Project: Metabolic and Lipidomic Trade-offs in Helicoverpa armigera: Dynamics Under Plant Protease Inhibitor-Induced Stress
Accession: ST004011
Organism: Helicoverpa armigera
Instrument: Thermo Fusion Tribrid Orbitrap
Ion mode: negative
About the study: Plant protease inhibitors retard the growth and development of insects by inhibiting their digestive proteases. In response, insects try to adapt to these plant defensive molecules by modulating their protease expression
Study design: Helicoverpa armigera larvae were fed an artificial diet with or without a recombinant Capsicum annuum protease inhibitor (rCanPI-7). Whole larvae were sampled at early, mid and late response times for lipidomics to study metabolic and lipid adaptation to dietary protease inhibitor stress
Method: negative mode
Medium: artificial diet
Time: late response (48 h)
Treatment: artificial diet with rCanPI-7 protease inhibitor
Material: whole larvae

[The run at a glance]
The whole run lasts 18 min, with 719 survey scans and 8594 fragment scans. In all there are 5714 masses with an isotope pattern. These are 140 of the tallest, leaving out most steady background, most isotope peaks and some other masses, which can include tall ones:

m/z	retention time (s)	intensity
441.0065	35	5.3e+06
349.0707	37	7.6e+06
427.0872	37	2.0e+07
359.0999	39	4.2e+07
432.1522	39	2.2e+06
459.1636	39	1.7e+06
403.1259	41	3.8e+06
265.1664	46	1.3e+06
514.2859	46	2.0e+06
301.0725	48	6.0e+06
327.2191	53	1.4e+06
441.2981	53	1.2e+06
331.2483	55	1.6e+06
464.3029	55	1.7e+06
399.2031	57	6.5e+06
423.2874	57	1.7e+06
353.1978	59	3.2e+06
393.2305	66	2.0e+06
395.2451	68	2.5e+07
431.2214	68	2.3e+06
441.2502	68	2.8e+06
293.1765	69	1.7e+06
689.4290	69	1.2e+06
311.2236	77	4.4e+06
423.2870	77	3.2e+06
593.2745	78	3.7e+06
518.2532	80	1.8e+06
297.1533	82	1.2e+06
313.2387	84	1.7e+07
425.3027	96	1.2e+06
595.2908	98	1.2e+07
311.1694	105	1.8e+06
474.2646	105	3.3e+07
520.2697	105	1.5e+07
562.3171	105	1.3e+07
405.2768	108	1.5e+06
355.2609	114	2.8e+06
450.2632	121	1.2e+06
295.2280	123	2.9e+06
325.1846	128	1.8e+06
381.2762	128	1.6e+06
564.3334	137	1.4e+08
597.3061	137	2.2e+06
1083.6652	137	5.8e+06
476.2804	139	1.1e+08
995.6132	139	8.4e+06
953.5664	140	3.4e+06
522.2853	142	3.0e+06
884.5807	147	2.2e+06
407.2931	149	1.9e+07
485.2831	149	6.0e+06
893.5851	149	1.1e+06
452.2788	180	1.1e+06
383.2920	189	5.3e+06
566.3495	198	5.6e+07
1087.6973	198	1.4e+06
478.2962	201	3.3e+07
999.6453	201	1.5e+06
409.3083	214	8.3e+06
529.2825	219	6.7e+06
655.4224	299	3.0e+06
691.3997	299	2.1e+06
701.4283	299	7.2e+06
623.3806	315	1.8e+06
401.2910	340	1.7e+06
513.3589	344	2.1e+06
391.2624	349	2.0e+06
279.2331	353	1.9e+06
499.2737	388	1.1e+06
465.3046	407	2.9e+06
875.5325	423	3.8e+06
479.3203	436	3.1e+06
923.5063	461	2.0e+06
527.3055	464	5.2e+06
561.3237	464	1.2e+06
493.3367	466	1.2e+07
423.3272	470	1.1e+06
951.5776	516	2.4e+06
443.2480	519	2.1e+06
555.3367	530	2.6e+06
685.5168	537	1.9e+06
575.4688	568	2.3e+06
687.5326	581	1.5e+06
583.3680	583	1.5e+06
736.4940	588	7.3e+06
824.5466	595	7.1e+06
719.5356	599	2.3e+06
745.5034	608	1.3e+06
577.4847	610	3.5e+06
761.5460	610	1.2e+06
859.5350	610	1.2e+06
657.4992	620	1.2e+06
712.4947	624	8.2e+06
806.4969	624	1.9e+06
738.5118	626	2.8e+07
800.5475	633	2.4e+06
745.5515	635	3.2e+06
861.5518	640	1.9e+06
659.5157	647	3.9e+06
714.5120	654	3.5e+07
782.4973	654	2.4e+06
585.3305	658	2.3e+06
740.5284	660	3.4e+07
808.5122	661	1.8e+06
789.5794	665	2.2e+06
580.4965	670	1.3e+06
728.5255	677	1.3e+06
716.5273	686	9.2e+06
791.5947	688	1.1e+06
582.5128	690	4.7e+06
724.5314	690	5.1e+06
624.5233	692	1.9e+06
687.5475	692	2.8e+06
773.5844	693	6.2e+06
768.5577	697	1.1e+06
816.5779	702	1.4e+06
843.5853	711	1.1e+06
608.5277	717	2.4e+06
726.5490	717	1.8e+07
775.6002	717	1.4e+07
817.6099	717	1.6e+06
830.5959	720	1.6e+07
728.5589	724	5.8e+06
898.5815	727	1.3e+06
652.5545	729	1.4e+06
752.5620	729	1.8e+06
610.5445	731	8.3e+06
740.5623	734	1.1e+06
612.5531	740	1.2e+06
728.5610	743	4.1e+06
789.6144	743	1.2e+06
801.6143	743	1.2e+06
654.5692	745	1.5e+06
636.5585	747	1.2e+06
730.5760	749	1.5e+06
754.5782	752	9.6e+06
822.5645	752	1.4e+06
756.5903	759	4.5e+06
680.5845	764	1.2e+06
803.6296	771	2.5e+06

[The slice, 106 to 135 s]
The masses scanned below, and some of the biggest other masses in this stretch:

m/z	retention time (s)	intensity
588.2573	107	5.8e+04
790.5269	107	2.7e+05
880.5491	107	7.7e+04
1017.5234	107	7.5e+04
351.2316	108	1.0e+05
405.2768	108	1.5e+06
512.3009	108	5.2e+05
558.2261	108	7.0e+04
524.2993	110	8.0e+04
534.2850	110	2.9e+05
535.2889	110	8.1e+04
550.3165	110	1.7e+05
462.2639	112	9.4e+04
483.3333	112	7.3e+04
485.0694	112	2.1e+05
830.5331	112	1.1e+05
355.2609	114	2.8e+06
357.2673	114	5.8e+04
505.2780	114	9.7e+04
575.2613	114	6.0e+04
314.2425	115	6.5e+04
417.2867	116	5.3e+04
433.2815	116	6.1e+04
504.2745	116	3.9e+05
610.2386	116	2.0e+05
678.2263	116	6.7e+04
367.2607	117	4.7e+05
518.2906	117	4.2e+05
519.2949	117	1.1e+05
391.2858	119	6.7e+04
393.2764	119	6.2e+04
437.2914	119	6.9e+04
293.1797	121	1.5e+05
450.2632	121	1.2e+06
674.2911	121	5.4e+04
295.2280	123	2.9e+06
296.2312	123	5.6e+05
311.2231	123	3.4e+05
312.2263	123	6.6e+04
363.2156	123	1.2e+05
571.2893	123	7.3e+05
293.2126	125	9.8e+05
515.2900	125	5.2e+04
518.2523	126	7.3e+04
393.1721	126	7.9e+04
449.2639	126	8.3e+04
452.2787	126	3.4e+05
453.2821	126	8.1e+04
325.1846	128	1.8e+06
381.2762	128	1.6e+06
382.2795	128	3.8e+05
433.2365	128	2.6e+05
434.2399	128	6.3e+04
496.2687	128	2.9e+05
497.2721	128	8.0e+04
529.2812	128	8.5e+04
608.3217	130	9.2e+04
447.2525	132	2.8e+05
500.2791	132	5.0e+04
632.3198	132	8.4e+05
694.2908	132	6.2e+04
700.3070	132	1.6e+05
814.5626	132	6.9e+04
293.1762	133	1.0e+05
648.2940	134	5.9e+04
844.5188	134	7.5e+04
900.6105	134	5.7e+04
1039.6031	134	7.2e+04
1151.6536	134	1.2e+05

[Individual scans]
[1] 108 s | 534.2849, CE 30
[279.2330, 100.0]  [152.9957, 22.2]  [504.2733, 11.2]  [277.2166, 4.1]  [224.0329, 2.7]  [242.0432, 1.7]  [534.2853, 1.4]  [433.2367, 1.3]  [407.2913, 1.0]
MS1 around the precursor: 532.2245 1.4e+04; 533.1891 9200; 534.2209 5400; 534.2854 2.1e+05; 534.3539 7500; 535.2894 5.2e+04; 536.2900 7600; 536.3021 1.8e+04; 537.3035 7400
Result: Ion formula C23H46NNaO9P-; adduct and structure open. Another ion of the same compound would help confirm this. Confidence 0.95.

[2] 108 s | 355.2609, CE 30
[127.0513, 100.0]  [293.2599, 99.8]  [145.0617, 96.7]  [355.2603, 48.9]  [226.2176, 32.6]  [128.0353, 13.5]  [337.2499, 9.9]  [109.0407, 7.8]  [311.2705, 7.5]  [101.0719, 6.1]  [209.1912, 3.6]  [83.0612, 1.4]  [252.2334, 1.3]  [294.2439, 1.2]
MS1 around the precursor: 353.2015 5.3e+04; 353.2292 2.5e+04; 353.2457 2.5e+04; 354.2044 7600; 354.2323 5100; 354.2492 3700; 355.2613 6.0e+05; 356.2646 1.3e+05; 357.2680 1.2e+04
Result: Precursor loses C5H7NO3 to 226.2176. Likely Gln-C14:0, CCCCCCCCCCCCCC(=O)NC(CCC(N)=O)C(=O)O or a close isomer (C19H36N2O4, [M-H]-). Confidence 0.83. Likely class: Carboxylic acids and derivatives.

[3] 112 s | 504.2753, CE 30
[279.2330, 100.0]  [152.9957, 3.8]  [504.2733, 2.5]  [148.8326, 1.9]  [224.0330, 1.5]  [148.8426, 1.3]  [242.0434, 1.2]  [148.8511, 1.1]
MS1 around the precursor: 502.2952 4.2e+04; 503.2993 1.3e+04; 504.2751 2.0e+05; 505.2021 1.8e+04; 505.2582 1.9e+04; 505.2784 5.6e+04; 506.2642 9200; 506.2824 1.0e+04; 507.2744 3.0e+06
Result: Ion C24H43NO8P-, likely [M-H]- of C24H44NO8P; structure open. Confidence 0.84. Likely class: Glycerophospholipids.
Chance of each structure for C24H44NO8P [M-H]-:
CCCCCC=CCC=CCCCCCCCC(=O)OCC(O)COP(=O)(O)OCCNC=O (in silico), p=13%
CCCCC=CCC=CCCCCCCCC(=O)NCCOP(=O)(O)OCC(O)COC(C)=O, p=9%
not listed, p=78%

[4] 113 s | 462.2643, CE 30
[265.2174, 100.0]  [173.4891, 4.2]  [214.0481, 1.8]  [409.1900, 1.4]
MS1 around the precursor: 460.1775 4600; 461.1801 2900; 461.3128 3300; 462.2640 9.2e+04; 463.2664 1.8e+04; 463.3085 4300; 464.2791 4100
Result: Probably LPE 17:2, C22H42NO7P, as [M-H]-. Confidence 0.72.

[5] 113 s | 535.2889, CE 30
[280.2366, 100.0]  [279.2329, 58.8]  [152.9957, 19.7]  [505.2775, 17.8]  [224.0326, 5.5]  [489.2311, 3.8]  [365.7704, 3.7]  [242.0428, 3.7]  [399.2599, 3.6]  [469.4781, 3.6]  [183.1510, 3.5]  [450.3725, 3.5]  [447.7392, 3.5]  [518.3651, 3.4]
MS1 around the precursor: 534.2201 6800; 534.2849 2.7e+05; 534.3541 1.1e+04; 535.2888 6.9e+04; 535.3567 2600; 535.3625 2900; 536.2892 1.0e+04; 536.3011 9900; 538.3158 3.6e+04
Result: Precursor loses CH2O to 505.2775. Ion formula probably C25H45NO9P-. What was isolated is the M+1 isotope of that ion.

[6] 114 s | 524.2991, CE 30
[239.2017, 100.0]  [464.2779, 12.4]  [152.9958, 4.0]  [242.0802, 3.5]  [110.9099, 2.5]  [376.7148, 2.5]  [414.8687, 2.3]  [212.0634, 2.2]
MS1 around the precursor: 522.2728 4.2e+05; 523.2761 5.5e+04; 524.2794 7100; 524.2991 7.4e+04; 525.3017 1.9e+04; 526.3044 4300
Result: [M+HCOO]- of LPC 15:1, C23H46NO7P (rule-based lipid annotation).

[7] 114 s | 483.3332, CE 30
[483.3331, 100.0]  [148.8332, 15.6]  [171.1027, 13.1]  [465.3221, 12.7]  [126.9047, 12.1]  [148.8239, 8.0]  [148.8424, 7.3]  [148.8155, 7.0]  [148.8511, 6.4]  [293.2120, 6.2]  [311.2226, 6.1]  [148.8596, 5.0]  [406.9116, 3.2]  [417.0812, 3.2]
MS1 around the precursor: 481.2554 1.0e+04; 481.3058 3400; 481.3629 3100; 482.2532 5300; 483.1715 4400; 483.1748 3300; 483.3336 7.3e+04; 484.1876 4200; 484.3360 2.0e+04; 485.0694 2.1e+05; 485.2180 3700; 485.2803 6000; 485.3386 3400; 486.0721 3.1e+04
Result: Precursor loses H2O to 465.3221. Ion formula probably C27H47O7-.

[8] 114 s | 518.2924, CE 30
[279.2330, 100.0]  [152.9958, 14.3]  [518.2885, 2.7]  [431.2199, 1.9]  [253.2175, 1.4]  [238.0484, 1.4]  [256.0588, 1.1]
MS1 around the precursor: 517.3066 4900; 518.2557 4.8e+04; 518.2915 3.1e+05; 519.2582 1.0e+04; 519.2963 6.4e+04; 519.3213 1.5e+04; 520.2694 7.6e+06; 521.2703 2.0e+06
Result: Assigned product ions: 279.2330 C18H31O2-, 152.9958 C3H6O5P-. Ion C25H45NO8P-, likely [M-H]- of C25H46NO8P; structure open. Confidence 0.97. Likely class: Glycerophospholipids.
Chance of each structure for C25H46NO8P [M-H]-:
CCCCCC=CCC=CCCCCCCCC(=O)OCC(O)COP(=O)(O)OCCNC(C)=O, p=42%
CCCCCC=CCC=CCCCCCCCC(=O)OC(CO)COP(=O)(O)OCCNC(C)=O (in silico), p=4%
not listed, p=54%

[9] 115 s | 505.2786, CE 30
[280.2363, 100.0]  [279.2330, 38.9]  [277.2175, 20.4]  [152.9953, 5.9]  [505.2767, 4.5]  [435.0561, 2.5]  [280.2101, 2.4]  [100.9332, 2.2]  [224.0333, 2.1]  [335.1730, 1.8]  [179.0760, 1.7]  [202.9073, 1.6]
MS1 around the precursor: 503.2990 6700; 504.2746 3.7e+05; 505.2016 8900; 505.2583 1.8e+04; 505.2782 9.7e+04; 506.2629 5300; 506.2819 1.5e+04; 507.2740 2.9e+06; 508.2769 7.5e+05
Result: Ion formula probably C24H43NO8P-. What was isolated is the M+1 isotope of that ion.

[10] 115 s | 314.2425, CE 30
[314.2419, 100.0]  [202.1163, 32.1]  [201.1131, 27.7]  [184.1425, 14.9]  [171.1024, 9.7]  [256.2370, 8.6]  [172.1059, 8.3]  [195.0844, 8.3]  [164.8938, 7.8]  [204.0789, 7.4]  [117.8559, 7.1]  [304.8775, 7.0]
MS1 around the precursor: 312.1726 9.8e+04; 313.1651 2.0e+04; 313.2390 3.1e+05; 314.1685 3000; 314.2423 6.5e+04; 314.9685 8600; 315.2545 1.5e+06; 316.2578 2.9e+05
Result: Ion formula C18H33O4-; adduct and structure open. What was isolated is the M+1 isotope of that ion.

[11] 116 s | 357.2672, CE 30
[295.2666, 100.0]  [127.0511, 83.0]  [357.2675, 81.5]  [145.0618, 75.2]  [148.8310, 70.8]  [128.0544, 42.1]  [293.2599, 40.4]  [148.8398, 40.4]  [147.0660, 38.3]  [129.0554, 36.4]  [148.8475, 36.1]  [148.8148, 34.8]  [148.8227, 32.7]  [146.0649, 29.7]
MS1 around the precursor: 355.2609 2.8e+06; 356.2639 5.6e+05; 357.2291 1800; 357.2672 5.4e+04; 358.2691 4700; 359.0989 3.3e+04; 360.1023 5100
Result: Ion formula probably C19H35N2O4-. What was isolated is the M+2 isotope of that ion.

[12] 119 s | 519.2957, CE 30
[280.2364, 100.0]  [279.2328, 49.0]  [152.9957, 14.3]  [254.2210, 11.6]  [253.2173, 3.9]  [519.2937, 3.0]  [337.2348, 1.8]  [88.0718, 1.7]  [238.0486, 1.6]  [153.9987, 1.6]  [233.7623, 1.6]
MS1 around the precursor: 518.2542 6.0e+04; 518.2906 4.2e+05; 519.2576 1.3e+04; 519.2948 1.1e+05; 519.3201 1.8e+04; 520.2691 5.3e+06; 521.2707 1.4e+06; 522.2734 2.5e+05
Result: Ion formula probably C25H45NO8P-. What was isolated is the M+1 isotope of that ion.

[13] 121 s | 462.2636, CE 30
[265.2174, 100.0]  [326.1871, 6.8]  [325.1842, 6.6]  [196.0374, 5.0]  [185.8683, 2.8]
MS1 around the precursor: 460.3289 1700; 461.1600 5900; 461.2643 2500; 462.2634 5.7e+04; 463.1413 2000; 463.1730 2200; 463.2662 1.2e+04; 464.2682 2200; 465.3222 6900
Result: Peaks explained: 265.2174 C17H29O2-, 196.0374 C5H11NO5P-. Fragments are those of a lysophosphatidylethanolamine. Mass fits LPE 17:2, C22H42NO7P, as [M-H]-.

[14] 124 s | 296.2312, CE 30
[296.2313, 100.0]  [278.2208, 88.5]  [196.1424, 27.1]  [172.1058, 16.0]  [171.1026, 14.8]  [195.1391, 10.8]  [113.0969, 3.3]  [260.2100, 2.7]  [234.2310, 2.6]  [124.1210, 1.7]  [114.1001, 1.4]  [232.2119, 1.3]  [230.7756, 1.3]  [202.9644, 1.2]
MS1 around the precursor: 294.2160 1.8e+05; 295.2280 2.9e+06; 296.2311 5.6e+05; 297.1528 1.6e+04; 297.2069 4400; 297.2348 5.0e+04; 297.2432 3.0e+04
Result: Precursor loses H2O to 278.2208. Ion formula probably C18H31O3-. What was isolated is the M+1 isotope of that ion.

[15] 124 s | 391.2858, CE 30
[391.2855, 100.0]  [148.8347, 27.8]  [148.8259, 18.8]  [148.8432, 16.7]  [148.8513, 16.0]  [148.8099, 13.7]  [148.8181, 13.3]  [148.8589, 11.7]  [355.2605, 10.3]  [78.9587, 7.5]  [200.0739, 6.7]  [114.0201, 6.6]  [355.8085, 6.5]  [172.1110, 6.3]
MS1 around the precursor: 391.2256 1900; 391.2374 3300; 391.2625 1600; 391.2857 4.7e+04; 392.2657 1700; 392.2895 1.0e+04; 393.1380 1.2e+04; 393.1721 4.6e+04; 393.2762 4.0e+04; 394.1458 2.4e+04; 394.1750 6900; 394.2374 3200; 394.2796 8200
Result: Ion formula probably C24H39O4-. This scan alone may not settle the call. Much of the strong signal is not assigned to this ion.

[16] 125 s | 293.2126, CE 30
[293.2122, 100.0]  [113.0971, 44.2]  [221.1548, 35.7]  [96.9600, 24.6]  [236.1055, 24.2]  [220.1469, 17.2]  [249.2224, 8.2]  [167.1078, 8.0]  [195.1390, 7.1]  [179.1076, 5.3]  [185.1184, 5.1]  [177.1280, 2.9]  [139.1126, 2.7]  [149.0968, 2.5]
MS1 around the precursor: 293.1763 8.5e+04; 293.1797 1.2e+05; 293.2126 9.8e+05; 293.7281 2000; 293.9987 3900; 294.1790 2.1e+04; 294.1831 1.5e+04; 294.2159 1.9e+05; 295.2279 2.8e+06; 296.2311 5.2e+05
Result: Precursor loses CO2 to 249.2224. Tentatively the lipid FA 18:3;O (C18H30O3, [M-H]-). Confidence 0.50.

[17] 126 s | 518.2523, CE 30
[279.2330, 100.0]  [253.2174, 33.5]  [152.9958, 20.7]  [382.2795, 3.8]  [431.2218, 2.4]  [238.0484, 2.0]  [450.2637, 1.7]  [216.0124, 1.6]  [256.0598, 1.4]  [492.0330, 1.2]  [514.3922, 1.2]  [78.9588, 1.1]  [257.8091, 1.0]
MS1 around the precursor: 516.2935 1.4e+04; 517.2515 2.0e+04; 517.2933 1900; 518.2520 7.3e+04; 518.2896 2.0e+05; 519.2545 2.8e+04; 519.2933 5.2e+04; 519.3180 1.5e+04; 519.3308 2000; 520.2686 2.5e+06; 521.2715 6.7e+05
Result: Probably LPS 18:3, C24H42NO9P, as [M-H]-. This scan alone may not settle the call. Confidence 0.79. The spectrum may be mixed.

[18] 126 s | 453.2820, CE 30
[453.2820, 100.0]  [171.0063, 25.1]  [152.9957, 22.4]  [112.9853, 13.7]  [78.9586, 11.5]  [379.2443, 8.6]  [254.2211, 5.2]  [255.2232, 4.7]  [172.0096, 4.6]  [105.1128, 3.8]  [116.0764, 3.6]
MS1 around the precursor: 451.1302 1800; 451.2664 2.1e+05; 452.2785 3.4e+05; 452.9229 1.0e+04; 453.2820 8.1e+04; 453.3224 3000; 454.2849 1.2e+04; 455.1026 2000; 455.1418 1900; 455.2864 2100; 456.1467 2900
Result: Ion formula C21H43NO7P-; adduct and structure open. Confidence 0.98. Likely class: Glycerophospholipids. What was isolated is the M+1 isotope of that ion.

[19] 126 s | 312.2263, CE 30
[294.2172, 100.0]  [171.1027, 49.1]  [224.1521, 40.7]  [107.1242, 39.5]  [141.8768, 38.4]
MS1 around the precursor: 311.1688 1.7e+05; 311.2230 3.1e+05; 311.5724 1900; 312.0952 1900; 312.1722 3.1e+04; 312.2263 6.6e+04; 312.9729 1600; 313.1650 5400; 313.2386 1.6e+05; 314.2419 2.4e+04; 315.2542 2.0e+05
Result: Ion formula C18H31O4-; adduct and structure open. What was isolated is the M+1 isotope of that ion.

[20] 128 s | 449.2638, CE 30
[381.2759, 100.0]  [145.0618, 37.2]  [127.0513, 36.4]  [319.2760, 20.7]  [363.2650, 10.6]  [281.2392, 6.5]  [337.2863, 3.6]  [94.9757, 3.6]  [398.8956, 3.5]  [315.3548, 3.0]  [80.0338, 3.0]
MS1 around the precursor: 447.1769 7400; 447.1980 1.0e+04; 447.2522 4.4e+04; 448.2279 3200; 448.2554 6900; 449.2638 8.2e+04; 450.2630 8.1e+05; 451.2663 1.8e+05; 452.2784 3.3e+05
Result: Formula: undetermined. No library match.

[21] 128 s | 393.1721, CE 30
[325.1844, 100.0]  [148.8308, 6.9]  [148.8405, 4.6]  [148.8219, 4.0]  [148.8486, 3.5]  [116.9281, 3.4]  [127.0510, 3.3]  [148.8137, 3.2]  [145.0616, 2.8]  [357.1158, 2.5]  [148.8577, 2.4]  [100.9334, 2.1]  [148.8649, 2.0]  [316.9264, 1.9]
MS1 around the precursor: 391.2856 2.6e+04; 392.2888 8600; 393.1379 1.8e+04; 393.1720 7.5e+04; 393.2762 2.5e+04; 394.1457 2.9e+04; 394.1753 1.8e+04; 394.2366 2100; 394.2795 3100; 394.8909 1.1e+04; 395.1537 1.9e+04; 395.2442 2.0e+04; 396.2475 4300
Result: Ion C19H30NaO5S-, likely [M-H+HCOONa]- of C18H30O3S; structure open. Another ion of the same compound would help confirm this. Confidence 0.71.

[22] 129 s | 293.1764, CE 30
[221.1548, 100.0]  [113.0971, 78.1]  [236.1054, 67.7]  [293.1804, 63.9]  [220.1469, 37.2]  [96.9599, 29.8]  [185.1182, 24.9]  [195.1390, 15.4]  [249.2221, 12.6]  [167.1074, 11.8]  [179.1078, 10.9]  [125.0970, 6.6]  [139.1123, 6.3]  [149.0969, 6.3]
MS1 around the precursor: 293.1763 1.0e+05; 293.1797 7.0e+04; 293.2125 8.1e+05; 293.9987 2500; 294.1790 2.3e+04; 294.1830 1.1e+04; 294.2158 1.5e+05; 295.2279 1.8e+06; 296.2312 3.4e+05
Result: Ion C17H25O4-, likely [M-H]- of C17H26O4; structure open. Confidence 0.86. The spectrum may be mixed.

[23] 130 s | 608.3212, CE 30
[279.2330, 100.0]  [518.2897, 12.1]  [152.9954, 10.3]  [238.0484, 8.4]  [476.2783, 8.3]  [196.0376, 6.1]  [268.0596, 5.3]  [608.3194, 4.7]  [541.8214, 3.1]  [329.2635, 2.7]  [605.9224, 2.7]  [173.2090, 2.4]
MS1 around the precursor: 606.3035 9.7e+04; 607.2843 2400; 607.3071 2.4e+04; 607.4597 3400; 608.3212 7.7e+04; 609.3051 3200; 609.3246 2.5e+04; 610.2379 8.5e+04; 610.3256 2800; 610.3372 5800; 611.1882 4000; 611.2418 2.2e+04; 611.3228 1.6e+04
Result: Ion formula probably C28H51NO11P-. Another ion of the same compound would help confirm this. Confidence 0.89.

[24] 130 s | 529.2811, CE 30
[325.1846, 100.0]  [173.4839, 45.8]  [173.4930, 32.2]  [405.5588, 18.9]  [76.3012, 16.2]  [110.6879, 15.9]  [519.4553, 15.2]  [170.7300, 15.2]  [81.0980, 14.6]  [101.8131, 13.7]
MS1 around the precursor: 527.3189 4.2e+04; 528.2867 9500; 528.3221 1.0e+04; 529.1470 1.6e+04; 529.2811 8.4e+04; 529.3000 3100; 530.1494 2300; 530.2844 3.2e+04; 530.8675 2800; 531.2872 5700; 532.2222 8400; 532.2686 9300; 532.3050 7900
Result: Ion formula probably C30H41O8-. Much of the strong signal is not assigned to this ion.

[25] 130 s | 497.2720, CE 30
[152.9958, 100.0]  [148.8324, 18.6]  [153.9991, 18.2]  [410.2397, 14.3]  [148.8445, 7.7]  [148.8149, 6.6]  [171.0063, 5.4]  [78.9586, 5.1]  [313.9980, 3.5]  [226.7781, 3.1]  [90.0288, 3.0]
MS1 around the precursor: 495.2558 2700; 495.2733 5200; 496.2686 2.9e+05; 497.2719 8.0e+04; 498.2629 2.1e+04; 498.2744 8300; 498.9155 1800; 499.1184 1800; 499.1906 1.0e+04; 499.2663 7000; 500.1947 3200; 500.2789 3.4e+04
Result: Ion formula C22H43NO9P-; adduct and structure open. Confidence 0.97. Likely class: Glycerophospholipids. What was isolated is the M+1 isotope of that ion.

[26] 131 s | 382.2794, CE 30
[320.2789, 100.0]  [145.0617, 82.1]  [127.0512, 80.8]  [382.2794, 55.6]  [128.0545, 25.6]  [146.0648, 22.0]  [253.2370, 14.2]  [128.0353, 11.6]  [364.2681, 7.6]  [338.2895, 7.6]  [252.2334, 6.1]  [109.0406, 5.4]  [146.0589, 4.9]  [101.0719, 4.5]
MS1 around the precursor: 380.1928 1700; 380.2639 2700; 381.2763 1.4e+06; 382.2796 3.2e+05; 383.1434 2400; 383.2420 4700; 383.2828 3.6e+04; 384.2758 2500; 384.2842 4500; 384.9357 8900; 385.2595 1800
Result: Precursor loses C5H7NO3 to 253.2370. Ion formula C21H37N2O4-; adduct and structure open. Confidence 0.97. Likely class: Carboxylic acids and derivatives. What was isolated is the M+1 isotope of that ion.

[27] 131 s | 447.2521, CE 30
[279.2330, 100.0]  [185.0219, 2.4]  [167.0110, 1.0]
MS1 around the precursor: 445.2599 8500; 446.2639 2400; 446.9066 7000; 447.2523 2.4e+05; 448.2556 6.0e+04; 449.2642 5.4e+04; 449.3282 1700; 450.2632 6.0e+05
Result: Tentatively CCCCCC=CCC=CCCCCCCCC(=O)OCC(O)COP(=O)(O)OC or a related isomer (C22H41O7P, [M-H]-). Confidence 0.56. Likely class: Glycerophospholipids.

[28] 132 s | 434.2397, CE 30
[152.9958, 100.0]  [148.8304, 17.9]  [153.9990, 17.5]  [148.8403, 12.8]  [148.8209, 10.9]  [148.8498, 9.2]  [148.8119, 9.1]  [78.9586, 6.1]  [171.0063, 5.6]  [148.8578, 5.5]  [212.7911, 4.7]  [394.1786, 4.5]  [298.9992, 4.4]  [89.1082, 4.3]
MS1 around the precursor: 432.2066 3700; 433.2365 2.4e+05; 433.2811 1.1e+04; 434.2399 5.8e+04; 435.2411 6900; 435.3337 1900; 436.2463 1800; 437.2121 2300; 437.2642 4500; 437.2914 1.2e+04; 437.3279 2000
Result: Probably LPA 18:2, C21H39O7P, as [M-H]-. What was isolated is the M+1 isotope of that ion. Confidence 0.76.

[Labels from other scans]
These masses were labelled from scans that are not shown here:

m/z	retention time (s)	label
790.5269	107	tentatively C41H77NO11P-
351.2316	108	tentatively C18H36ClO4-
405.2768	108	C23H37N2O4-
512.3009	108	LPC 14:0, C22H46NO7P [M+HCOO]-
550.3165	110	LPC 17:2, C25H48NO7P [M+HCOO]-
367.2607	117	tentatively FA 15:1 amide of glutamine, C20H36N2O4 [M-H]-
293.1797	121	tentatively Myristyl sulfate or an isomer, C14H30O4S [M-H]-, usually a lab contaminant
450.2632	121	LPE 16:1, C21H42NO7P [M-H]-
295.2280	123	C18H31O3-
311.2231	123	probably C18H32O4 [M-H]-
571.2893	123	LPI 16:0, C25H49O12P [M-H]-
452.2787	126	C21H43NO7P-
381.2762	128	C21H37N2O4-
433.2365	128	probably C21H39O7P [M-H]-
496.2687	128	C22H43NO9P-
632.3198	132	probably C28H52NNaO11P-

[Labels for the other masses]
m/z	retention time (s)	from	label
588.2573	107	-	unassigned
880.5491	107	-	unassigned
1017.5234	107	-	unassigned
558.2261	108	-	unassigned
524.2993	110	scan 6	LPC 15:1, C23H46NO7P [M+HCOO]-
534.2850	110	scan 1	probably C23H46NNaO9P-
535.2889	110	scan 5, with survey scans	probably an isotope peak of 534.2850
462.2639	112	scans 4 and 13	likely LPE 17:2, C22H42NO7P [M-H]-
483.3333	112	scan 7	tentatively C27H47O7-
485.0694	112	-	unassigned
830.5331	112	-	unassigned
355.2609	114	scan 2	likely Gln-C14:0 or an isomer, C19H36N2O4 [M-H]-
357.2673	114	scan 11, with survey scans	probably an isotope peak of 355.2609
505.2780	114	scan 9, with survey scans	probably an isotope peak of 504.2745
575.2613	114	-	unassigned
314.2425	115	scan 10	perhaps an isotope peak of C18H33O4-
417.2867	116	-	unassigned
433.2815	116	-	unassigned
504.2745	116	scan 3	probably C24H44NO8P [M-H]-
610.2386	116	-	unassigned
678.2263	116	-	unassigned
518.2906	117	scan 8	probably C25H46NO8P [M-H]-
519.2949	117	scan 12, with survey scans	probably an isotope peak of 518.2906
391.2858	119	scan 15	tentatively C24H39O4- (the spectrum may be mixed)
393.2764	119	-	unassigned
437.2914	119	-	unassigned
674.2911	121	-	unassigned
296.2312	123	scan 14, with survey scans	probably an isotope peak of 295.2280
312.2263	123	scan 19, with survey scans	probably an isotope peak of 311.2231
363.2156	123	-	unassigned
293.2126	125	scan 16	tentatively FA 18:3;O, C18H30O3 [M-H]-
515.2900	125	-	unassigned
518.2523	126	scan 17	likely LPS 18:3, C24H42NO9P [M-H]- (the spectrum may be mixed)
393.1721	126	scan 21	probably C18H30O3S [M-H+HCOONa]-
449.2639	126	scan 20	unassigned
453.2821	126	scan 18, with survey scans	probably an isotope peak of 452.2787
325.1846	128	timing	probably [M-H]- of the molecule that gives 393.1721 (C18H30O3S)
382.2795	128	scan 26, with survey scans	probably an isotope peak of 381.2762
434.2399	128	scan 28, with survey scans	probably an isotope peak of 433.2365
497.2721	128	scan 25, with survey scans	probably an isotope peak of 496.2687
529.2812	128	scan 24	tentatively C30H41O8- (the spectrum may be mixed)
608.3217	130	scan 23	tentatively C28H51NO11P-
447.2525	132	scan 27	tentatively CCCCCC=CCC=CCCCCCCCC(=O)OCC(O)COP(=O)(O)OC or an isomer, C22H41O7P [M-H]-
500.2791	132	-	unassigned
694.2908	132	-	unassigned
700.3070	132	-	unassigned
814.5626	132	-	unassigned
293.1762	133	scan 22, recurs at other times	probably C17H26O4 [M-H]- (the spectrum may be mixed) (perhaps background, or a peak's tail)
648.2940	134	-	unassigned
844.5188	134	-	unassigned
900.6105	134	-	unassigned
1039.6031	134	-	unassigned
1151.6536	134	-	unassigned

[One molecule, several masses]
- At 126 s, 2 masses probably come from one molecule, C18H30O3S: 393.1721 [M-H+HCOONa]- and 325.1846 [M-H]-.